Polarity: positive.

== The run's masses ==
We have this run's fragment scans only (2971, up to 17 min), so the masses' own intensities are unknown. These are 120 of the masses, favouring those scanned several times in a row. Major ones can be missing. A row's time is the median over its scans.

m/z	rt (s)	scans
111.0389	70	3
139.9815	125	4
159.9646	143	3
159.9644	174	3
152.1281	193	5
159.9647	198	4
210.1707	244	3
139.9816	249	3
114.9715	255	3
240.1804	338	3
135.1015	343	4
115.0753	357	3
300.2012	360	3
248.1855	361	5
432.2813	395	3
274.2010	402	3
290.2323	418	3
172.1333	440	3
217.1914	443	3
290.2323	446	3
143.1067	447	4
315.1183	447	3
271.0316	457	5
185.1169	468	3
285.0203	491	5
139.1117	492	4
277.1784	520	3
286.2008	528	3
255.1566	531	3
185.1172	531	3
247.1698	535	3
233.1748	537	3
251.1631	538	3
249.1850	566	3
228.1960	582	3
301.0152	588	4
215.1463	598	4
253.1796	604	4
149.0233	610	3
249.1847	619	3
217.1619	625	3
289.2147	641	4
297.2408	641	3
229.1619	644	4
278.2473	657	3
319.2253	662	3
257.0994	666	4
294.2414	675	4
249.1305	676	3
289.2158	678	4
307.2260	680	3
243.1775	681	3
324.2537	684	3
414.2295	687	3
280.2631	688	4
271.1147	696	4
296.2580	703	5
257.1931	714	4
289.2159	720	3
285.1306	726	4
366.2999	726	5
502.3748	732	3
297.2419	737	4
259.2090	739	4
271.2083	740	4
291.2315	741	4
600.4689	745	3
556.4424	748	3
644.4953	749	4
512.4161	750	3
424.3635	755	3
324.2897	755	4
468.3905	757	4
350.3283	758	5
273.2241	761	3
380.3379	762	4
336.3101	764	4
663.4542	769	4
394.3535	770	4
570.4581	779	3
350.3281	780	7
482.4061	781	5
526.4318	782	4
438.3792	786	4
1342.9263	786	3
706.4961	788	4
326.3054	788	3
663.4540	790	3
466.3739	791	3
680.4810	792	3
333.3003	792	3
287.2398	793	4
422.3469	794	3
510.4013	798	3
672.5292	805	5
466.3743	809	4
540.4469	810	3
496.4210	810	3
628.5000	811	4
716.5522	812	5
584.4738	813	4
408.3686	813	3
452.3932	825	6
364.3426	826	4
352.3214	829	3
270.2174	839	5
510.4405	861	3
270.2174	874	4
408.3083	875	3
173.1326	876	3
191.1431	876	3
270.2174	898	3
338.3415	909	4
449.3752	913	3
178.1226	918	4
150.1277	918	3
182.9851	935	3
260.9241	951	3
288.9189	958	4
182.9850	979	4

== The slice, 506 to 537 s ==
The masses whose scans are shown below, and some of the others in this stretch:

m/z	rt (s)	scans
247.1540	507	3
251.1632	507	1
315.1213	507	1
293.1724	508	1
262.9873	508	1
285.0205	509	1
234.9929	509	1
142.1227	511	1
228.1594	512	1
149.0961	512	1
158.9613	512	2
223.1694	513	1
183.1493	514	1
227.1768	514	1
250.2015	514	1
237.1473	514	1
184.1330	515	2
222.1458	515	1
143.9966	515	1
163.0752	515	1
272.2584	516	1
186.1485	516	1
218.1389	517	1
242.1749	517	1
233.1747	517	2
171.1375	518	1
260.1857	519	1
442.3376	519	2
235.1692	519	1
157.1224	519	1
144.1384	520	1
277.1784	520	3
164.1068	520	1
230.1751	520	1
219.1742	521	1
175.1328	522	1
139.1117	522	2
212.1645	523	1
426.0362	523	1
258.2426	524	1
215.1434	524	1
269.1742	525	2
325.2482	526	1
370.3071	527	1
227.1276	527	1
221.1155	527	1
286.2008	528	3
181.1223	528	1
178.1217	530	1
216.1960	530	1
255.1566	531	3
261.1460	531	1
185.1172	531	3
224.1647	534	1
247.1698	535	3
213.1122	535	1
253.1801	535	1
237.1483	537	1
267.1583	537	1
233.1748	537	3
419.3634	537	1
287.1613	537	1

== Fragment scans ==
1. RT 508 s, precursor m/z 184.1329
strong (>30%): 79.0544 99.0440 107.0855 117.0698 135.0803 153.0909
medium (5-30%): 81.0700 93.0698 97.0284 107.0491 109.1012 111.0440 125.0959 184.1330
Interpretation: Ion formula C10H18NO2+; adduct and structure open. (p = 0.99).
Annotated peaks: 79.0544: C6H7+ loss of C4H11NO2; 81.0700: C6H9+ loss of C4H9NO2; 93.0698: C7H9+ loss of C3H9NO2; 97.0284: C5H5O2+ loss of C5H13N; 99.0440: C5H7O2+ loss of C5H11N; 107.0491: C7H7O+; 107.0855: C8H11+ loss of C2H7NO2; 109.1012: C8H13+ loss of C2H5NO2; 111.0440: C6H7O2+ loss of C4H11N; 117.0698: C9H9+; 125.0959: C8H13O+ loss of C2H5NO; 135.0803: C9H11O+; 153.0909: C9H13O2+ loss of CH5N; 184.1330: C10H18NO2+ precursor

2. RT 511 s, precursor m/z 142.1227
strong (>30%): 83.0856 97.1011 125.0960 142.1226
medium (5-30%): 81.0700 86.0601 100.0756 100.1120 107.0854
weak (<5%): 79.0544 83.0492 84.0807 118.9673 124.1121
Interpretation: Ion formula C8H16NO+; adduct and structure open. (p = 1.00).
Annotated peaks: 79.0544: C6H7+; 81.0700: C6H9+ loss of C2H7NO; 83.0856: C6H11+ loss of C2H5NO; 86.0601: C4H8NO+ loss of C4H8; 97.1011: C7H13+ loss of CH3NO; 100.0756: C5H10NO+ loss of C3H6; 100.1120: C6H14N+ loss of C2H2O; 107.0854: C8H11+ loss of H2O + NH3; 125.0960: C8H13O+ loss of NH3; 142.1226: C8H16NO+ precursor

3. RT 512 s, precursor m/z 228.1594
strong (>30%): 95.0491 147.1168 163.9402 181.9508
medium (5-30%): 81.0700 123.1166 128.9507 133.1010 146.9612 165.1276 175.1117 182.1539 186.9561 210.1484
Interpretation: Ion formula C12H22NO3+; adduct and structure open. (p = 0.99).
Annotated peaks: 81.0700: C6H9+ loss of C6H13NO3; 95.0491: C6H7O+ loss of C6H15NO2; 123.1166: C9H15+ loss of C3H7NO3; 133.1010: C10H13+; 147.1168: C11H15+; 165.1276: C11H17O+ loss of CH5NO2; 175.1117: C12H15O+ loss of 2 H2O + NH3; 182.1539: C11H20NO+ loss of CH2O2; 210.1484: C12H20NO2+ loss of H2O

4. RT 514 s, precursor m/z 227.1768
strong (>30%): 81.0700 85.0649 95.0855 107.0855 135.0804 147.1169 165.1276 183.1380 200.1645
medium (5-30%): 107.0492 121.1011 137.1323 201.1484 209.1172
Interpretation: Tentative composition C12H23N2O2+. (p = 0.82).
Annotated peaks: 81.0700: C6H9+ loss of C6H14N2O2; 85.0649: C5H9O+ loss of C7H14N2O; 95.0855: C7H11+ loss of C5H12N2O2; 107.0492: C7H7O+; 107.0855: C8H11+ loss of C4H12N2O2; 121.1011: C9H13+ loss of C3H10N2O2; 135.0804: C9H11O+; 137.1323: C10H17+ loss of C2H6N2O2; 147.1169: C11H15+; 165.1276: C11H17O+ loss of CH6N2O; 183.1380: C11H19O2+ loss of CH4N2; 200.1645: C11H22NO2+ loss of HCN

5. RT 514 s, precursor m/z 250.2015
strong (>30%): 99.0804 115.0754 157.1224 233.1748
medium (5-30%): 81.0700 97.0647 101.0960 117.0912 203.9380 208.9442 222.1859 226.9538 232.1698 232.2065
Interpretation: Ion C12H28NO4+, likely [M+NH4]+ of C12H24O4; structure open. (p = 0.94).
Annotated peaks: 81.0700: C6H9+; 97.0647: C6H9O+; 99.0804: C6H11O+; 101.0960: C6H13O+ loss of C6H15NO3; 115.0754: C6H11O2+; 117.0912: C6H13O2+ loss of C6H15NO2; 157.1224: C9H17O2+; 233.1748: C12H25O4+ loss of NH3

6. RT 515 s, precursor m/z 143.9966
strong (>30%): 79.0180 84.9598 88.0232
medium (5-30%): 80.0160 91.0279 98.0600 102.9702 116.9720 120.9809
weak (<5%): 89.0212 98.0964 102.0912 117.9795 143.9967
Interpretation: Reads as calcium adduct ion (CaC3H6NO3+). (p = 0.58)

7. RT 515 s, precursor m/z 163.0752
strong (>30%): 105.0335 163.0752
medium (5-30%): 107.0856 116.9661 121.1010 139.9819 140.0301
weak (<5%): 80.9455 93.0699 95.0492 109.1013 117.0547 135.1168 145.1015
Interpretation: Ion formula C10H11O2+; adduct and structure open. (p = 0.94).
Annotated peaks: 93.0699: C7H9+ loss of C3H2O2; 95.0492: C6H7O+ loss of C4H4O; 105.0335: C7H5O+ loss of C3H6O; 107.0856: C8H11+ loss of C2O2; 163.0752: C10H11O2+ precursor
Chance of each structure: 3-hydroxypropyl benzoate, O=C(OCCCO)c1ccccc1 as [M+H-H2O]+, p=5%; Benzoylacetone, CC(=O)CC(=O)c1ccccc1 as [M+H]+, p=5%; Allyl benzoate, C=CCOC(=O)c1ccccc1 as [M+H]+, p=4%; other, p=86%

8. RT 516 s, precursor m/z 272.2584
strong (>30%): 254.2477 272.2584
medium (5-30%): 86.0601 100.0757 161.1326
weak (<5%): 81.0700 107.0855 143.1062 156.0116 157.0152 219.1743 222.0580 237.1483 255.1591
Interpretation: Ion C16H34NO2+, likely [M+H]+ of C16H33NO2; structure open. (p = 0.78).
Annotated peaks: 86.0601: C4H8NO+ loss of C12H26O; 100.0757: C5H10NO+ loss of C11H24O; 254.2477: C16H32NO+ loss of H2O; 272.2584: C16H34NO2+ precursor
Chance of each structure for C16H33NO2 [M+H]+: CCCCCCCCCCCCN1CCOC(O)C1 (in silico), p=11%; other, p=89%

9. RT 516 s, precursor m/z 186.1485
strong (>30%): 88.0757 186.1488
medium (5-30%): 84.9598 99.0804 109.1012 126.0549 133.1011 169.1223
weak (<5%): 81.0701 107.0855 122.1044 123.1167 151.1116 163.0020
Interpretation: Ion C10H20NO2+, likely [M+H]+ of C10H19NO2; structure open. (p = 0.86).
Annotated peaks: 81.0701: C6H9+ loss of C4H11NO2; 88.0757: C4H10NO+ loss of C6H10O; 99.0804: C6H11O+ loss of C4H9NO; 109.1012: C8H13+ loss of C2H7NO2; 133.1011: C10H13+ loss of 2 H2O + NH3; 169.1223: C10H17O2+ loss of NH3; 186.1488: C10H20NO2+ precursor

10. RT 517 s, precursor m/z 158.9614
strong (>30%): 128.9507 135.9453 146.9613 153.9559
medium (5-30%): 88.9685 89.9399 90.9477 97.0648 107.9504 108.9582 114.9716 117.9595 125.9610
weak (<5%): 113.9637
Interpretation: Reads as salt cluster ion. (p = 0.80)

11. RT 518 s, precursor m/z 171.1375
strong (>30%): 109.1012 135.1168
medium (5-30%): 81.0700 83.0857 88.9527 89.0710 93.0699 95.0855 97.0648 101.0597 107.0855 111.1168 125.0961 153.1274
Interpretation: Ion C10H19O2+, likely [M+H]+ of C10H18O2; structure open. (p = 0.97). Likely class: Lactones.
Annotated peaks: 81.0700: C6H9+ loss of C4H10O2; 83.0857: C6H11+ loss of C4H8O2; 93.0699: C7H9+; 95.0855: C7H11+ loss of C3H8O2; 97.0648: C6H9O+ loss of C4H10O; 101.0597: C5H9O2+ loss of C5H10; 107.0855: C8H11+; 109.1012: C8H13+ loss of C2H6O2; 111.1168: C8H15+ loss of C2H4O2; 125.0961: C8H13O+ loss of C2H6O; 135.1168: C10H15+ loss of 2 H2O; 153.1274: C10H17O+ loss of H2O

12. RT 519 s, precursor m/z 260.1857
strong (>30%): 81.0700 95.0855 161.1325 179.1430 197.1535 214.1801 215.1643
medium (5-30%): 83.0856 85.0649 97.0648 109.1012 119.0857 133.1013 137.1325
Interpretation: Ion formula C13H26NO4+; adduct and structure open. (p = 0.99).
Annotated peaks: 81.0700: C6H9+ loss of C7H17NO4; 83.0856: C6H11+ loss of C7H15NO4; 85.0649: C5H9O+ loss of C8H17NO3; 95.0855: C7H11+ loss of C6H15NO4; 97.0648: C6H9O+ loss of C7H17NO3; 109.1012: C8H13+ loss of C5H13NO4; 119.0857: C9H11+; 133.1013: C10H13+; 137.1325: C10H17+ loss of C3H9NO4; 161.1325: C12H17+; 179.1430: C12H19O+; 197.1535: C12H21O2+ loss of CH5NO2; 214.1801: C12H24NO2+ loss of CH2O2; 215.1643: C12H23O3+ loss of CH3NO

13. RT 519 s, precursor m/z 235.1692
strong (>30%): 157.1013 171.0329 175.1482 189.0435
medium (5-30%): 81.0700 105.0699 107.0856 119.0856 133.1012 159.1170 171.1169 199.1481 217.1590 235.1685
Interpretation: Ion formula C15H23O2+; adduct and structure open. (p = 1.00).
Annotated peaks: 81.0700: C6H9+ loss of C9H14O2; 105.0699: C8H9+ loss of C7H14O2; 107.0856: C8H11+ loss of C7H12O2; 119.0856: C9H11+ loss of C6H12O2; 133.1012: C10H13+ loss of C5H10O2; 157.1013: C12H13+; 159.1170: C12H15+ loss of C3H8O2; 171.1169: C13H15+; 175.1482: C13H19+ loss of C2H4O2; 199.1481: C15H19+ loss of 2 H2O; 217.1590: C15H21O+ loss of H2O; 235.1685: C15H23O2+ precursor

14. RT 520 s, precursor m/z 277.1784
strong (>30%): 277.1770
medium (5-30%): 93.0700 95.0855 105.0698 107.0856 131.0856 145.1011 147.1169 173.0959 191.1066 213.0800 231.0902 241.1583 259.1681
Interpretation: Mass differences fit H2O to 259.1681, 2 H2O to 241.1583. Low-mass fragments fit 147.1169 C11H15+, 145.1011 C11H13+, 131.0856 C10H11+, 107.0856 C8H11+, 105.0698 C8H9+, 95.0855 C7H11+, 93.0700 C7H9+.

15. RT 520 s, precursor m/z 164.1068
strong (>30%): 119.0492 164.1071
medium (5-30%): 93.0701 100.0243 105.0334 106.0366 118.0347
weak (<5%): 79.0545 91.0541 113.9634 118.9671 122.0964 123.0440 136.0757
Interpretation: Tentative composition C10H14NO+. The call may need more than this one scan. (p = 0.79).
Annotated peaks: 79.0545: C6H7+ loss of C4H7NO; 93.0701: C7H9+ loss of C3H5NO; 105.0334: C7H5O+ loss of C3H9N; 119.0492: C8H7O+ loss of C2H7N; 122.0964: C8H12N+ loss of C2H2O; 136.0757: C8H10NO+ loss of C2H4; 164.1071: C10H14NO+ precursor

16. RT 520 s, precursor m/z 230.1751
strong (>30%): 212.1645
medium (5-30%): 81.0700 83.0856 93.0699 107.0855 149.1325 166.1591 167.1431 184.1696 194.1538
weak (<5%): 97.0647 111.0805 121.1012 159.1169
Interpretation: Ion C12H24NO3+, likely [M+H]+ of C12H23NO3; structure open. (p = 0.98). Likely class: Fatty Acyls.
Annotated peaks: 81.0700: C6H9+ loss of C6H15NO3; 83.0856: C6H11+ loss of C6H13NO3; 93.0699: C7H9+; 107.0855: C8H11+; 121.1012: C9H13+; 149.1325: C11H17+; 166.1591: C11H20N+ loss of CH2O2 + H2O; 167.1431: C11H19O+ loss of CH5NO2; 184.1696: C11H22NO+ loss of CH2O2; 194.1538: C12H20NO+ loss of 2 H2O; 212.1645: C12H22NO2+ loss of H2O
Chance of each structure for C12H23NO3 [M+H]+: 12-amino-12-oxododecanoic acid, NC(=O)CCCCCCCCCCC(=O)O (in silico), p=21%; other, p=79%

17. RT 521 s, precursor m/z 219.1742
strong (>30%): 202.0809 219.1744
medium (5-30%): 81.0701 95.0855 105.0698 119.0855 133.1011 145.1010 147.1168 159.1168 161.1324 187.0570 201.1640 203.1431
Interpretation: Ion formula C15H23O+; adduct and structure open. (p = 1.00).
Annotated peaks: 81.0701: C6H9+ loss of C9H14O; 95.0855: C7H11+ loss of C8H12O; 105.0698: C8H9+ loss of C7H14O; 119.0855: C9H11+ loss of C6H12O; 133.1011: C10H13+ loss of C5H10O; 145.1010: C11H13+ loss of C4H10O; 147.1168: C11H15+ loss of C4H8O; 159.1168: C12H15+ loss of C3H8O; 161.1324: C12H17+ loss of C3H6O; 201.1640: C15H21+ loss of H2O; 203.1431: C14H19O+ loss of CH4; 219.1744: C15H23O+ precursor

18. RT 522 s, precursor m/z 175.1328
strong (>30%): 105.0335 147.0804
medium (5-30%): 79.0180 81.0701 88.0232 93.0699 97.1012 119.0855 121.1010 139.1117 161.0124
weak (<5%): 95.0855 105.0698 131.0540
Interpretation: Tentative composition C9H19O3+. Another ion of the same compound would help confirm this. Some main peaks are unassigned, so the spectrum may be mixed.

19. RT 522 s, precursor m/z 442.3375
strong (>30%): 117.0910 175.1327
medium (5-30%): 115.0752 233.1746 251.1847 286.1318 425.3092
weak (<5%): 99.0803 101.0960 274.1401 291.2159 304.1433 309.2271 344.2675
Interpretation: Likely PPG (7), CC(O)COC(C)COC(C)COC(C)COC(C)COC(C)COC(C)CO (C21H44O8, [M+NH4]+). (p = 0.76).
Annotated peaks: 99.0803: C6H11O+; 101.0960: C6H13O+; 115.0752: C6H11O2+; 117.0910: C6H13O2+; 175.1327: C9H19O3+; 233.1746: C12H25O4+; 251.1847: C12H27O5+ loss of C9H21NO3; 425.3092: C21H45O8+ loss of NH3
Chance of each structure for C21H44O8 [M+NH4]+: PPG (7), CC(O)COC(C)COC(C)COC(C)COC(C)COC(C)COC(C)CO, p=76%; CC(O)COCC(C)OCC(C)OCC(C)OCC(C)OCC(C)OCC(C)O, p=4%; other, p=20%

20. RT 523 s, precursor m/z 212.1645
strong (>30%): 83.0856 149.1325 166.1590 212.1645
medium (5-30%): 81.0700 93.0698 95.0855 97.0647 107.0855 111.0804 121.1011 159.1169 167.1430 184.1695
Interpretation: Elutes with scan 16, and the two masses fit one molecule, C12H23NO3, as [M+H]+ there and [M+H-H2O]+ here. That would make the ion C12H22NO2+.
Annotated peaks: 81.0700: C6H9+ loss of C6H13NO2; 83.0856: C6H11+ loss of C6H11NO2; 93.0698: C7H9+ loss of C5H13NO2; 95.0855: C7H11+ loss of C5H11NO2; 97.0647: C6H9O+ loss of C6H13NO; 107.0855: C8H11+ loss of C4H11NO2; 111.0804: C7H11O+ loss of C5H11NO; 121.1011: C9H13+ loss of C3H9NO2; 149.1325: C11H17+ loss of CH5NO2; 159.1169: C12H15+ loss of 2 H2O + NH3; 166.1590: C11H20N+ loss of CH2O2; 167.1430: C11H19O+ loss of CH3NO; 184.1695: C11H22NO+ loss of CO; 212.1645: C12H22NO2+ precursor

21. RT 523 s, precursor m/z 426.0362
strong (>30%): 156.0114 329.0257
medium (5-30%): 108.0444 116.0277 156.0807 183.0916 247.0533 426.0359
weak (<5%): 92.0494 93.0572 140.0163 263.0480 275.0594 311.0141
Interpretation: Ion C15H16N5O4S3+, likely [M+H]+ of C15H15N5O4S3; structure open. (p = 1.00).
Annotated peaks: 92.0494: C6H6N+; 108.0444: C6H6NO+; 116.0277: C3H6N3S+; 156.0114: C6H6NO2S+; 156.0807: C11H10N+; 247.0533: C12H11N2O2S+ loss of C3H5N3O2S2; 329.0257: C10H11N5O4S2+•; 426.0359: C15H16N5O4S3+ precursor
Chance of each structure for C15H15N5O4S3 [M+H]+: Cc1nnc(NS(=O)(=O)c2ccc(NS(=O)(=O)c3ccc(N)cc3)cc2)s1 (in silico), p=22%; other, p=78%

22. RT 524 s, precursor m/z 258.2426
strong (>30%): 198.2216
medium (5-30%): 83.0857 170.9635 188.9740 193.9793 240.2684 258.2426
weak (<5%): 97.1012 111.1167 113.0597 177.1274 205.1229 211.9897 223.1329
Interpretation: Ion C15H32NO2+, likely [M+H]+ of C15H31NO2; structure open. (p = 0.97).
Annotated peaks: 83.0857: C6H11+ loss of C9H21NO2; 198.2216: C13H28N+ loss of C2H4O2; 258.2426: C15H32NO2+ precursor

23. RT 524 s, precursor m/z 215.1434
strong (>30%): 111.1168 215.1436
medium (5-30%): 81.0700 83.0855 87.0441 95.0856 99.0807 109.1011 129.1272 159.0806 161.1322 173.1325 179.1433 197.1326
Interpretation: Ion formula C15H19O+; adduct and structure open. (p = 1.00).
Annotated peaks: 81.0700: C6H9+ loss of C9H10O; 83.0855: C6H11+ loss of C9H8O; 95.0856: C7H11+ loss of C8H8O; 99.0807: C6H11O+ loss of C9H8; 109.1011: C8H13+ loss of C7H6O; 111.1168: C8H15+ loss of C7H4O; 159.0806: C11H11O+ loss of C4H8; 161.1322: C12H17+ loss of C3H2O; 173.1325: C13H17+ loss of C2H2O; 197.1326: C15H17+ loss of H2O; 215.1436: C15H19O+ precursor

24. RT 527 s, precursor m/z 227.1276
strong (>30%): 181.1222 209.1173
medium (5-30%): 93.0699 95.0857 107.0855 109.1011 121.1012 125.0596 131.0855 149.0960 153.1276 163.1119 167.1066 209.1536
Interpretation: Ion C12H19O4+, likely [M+H]+ of C12H18O4; structure open. (p = 0.96).
Annotated peaks: 93.0699: C7H9+ loss of C5H10O4; 95.0857: C7H11+ loss of C5H8O4; 107.0855: C8H11+ loss of C4H8O4; 109.1011: C8H13+ loss of C4H6O4; 121.1012: C9H13+ loss of C3H6O4; 125.0596: C7H9O2+ loss of C5H10O2; 131.0855: C10H11+; 149.0960: C10H13O+ loss of C2H6O3; 153.1276: C10H17O+ loss of C2H2O3; 163.1119: C11H15O+ loss of CH2O2 + H2O; 167.1066: C10H15O2+ loss of C2H4O2; 181.1222: C11H17O2+ loss of CH2O2; 209.1173: C12H17O3+ loss of H2O

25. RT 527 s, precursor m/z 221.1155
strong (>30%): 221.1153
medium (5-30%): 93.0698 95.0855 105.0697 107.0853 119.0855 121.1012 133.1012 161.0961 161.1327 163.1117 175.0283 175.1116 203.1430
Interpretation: Low-mass fragments fit 161.1327 C12H17+, 133.1012 C10H13+, 121.1012 C9H13+, 119.0855 C9H11+, 107.0853 C8H11+, 105.0697 C8H9+, 95.0855 C7H11+, 93.0698 C7H9+.

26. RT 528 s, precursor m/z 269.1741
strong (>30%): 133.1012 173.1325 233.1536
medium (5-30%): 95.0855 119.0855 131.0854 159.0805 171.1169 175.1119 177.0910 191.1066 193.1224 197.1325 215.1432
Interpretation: Ion C15H25O4+, likely [M+H]+ of C15H24O4; structure open. (p = 0.95).
Annotated peaks: 95.0855: C7H11+ loss of C8H14O4; 119.0855: C9H11+ loss of C6H14O4; 131.0854: C10H11+; 133.1012: C10H13+ loss of C5H12O4; 171.1169: C13H15+; 173.1325: C13H17+; 175.1119: C12H15O+; 191.1066: C12H15O2+; 193.1224: C12H17O2+ loss of C3H8O2; 197.1325: C15H17+; 215.1432: C15H19O+ loss of 3 H2O; 233.1536: C15H21O2+ loss of 2 H2O

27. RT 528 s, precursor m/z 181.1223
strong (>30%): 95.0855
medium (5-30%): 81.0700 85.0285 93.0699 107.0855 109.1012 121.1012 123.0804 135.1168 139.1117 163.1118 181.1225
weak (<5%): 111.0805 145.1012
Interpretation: Ion formula C11H17O2+; adduct and structure open. (p = 1.00).
Annotated peaks: 81.0700: C6H9+ loss of C5H8O2; 85.0285: C4H5O2+ loss of C7H12; 93.0699: C7H9+ loss of C4H8O2; 95.0855: C7H11+ loss of C4H6O2; 107.0855: C8H11+ loss of C3H6O2; 109.1012: C8H13+ loss of C3H4O2; 111.0805: C7H11O+ loss of C4H6O; 121.1012: C9H13+ loss of C2H4O2; 123.0804: C8H11O+ loss of C3H6O; 135.1168: C10H15+ loss of CH2O2; 139.1117: C9H15O+ loss of C2H2O; 145.1012: C11H13+ loss of 2 H2O; 163.1118: C11H15O+ loss of H2O; 181.1225: C11H17O2+ precursor

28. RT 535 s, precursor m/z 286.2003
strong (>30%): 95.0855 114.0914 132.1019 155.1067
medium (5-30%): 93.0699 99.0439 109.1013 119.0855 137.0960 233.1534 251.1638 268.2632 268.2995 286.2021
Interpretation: Elutes with scan 26, and the two masses fit one molecule, C15H24O4, as [M+H]+ there and [M+NH4]+ here. The ion is then C15H28NO4+.
Annotated peaks: 93.0699: C7H9+ loss of C8H19NO4; 95.0855: C7H11+ loss of C8H17NO4; 99.0439: C5H7O2+ loss of C10H21NO2; 109.1013: C8H13+ loss of C7H15NO4; 114.0914: C6H12NO+ loss of C9H16O3; 119.0855: C9H11+; 132.1019: C6H14NO2+ loss of C9H14O2; 137.0960: C9H13O+ loss of C6H15NO3; 155.1067: C9H15O2+ loss of C6H13NO2; 233.1534: C15H21O2+ loss of 2 H2O + NH3; 251.1638: C15H23O3+ loss of H2O + NH3; 286.2021: C15H28NO4+ precursor

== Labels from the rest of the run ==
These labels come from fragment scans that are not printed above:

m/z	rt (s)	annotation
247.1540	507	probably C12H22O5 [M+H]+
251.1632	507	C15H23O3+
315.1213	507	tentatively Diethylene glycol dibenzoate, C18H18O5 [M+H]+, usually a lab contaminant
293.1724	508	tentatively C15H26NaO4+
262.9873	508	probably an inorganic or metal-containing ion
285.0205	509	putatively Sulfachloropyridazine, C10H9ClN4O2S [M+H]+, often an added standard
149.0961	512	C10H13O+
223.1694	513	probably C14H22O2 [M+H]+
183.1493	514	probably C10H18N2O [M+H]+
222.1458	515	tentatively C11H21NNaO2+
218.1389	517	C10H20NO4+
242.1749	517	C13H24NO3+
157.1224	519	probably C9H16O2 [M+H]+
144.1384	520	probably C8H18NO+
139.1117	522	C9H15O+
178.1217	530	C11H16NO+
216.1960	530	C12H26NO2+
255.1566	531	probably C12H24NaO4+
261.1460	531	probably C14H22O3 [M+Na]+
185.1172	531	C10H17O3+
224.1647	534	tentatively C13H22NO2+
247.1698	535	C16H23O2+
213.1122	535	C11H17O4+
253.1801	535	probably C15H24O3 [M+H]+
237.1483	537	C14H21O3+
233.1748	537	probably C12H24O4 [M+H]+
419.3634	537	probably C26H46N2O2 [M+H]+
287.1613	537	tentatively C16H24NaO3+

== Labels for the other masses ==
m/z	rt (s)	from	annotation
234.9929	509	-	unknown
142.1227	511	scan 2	C8H16NO+
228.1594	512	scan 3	C12H22NO3+
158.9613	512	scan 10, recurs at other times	probably a salt cluster ion (perhaps background, or a peak's tail)
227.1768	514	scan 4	tentatively C12H23N2O2+
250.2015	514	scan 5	probably C12H24O4 [M+NH4]+
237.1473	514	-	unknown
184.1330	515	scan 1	C10H18NO2+
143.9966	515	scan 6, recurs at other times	probably a calcium adduct ion (perhaps background, or a peak's tail)
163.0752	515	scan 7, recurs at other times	C10H11O2+ (perhaps background, or a peak's tail)
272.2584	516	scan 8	probably C16H33NO2 [M+H]+
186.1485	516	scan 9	probably C10H19NO2 [M+H]+
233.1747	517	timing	probably [M+H]+ of the molecule that gives 250.2015 (C12H24O4)
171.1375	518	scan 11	probably C10H18O2 [M+H]+
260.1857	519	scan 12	C13H26NO4+
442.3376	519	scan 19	likely PPG (7), C21H44O8 [M+NH4]+, usually a lab contaminant
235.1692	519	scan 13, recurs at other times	C15H23O2+ (perhaps background, or a peak's tail)
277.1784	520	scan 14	unknown
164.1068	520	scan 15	tentatively C10H14NO+
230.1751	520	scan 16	probably C12H23NO3 [M+H]+
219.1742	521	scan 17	C15H23O+
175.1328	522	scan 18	tentatively C9H19O3+ (the spectrum may be mixed)
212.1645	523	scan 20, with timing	probably [M+H-H2O]+ of the molecule that gives 230.1751 (C12H23NO3)
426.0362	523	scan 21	probably C15H15N5O4S3 [M+H]+
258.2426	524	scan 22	probably C15H31NO2 [M+H]+
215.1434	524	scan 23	C15H19O+
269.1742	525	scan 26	probably C15H24O4 [M+H]+
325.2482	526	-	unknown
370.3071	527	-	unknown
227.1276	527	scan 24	probably C12H18O4 [M+H]+
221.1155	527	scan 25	unknown
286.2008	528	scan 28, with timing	probably [M+NH4]+ of the molecule that gives 269.1742 (C15H24O4)
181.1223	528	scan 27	C11H17O2+
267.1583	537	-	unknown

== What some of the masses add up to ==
- At 514 s, 2 masses probably come from one molecule, C12H24O4: 250.2015 [M+NH4]+ and 233.1747 [M+H]+.
- At 520 s, 2 masses probably come from one molecule, C12H23NO3: 230.1751 [M+H]+ and 212.1645 [M+H-H2O]+.
- At 525 s, 2 masses probably come from one molecule, C15H24O4: 269.1742 [M+H]+ and 286.2008 [M+NH4]+.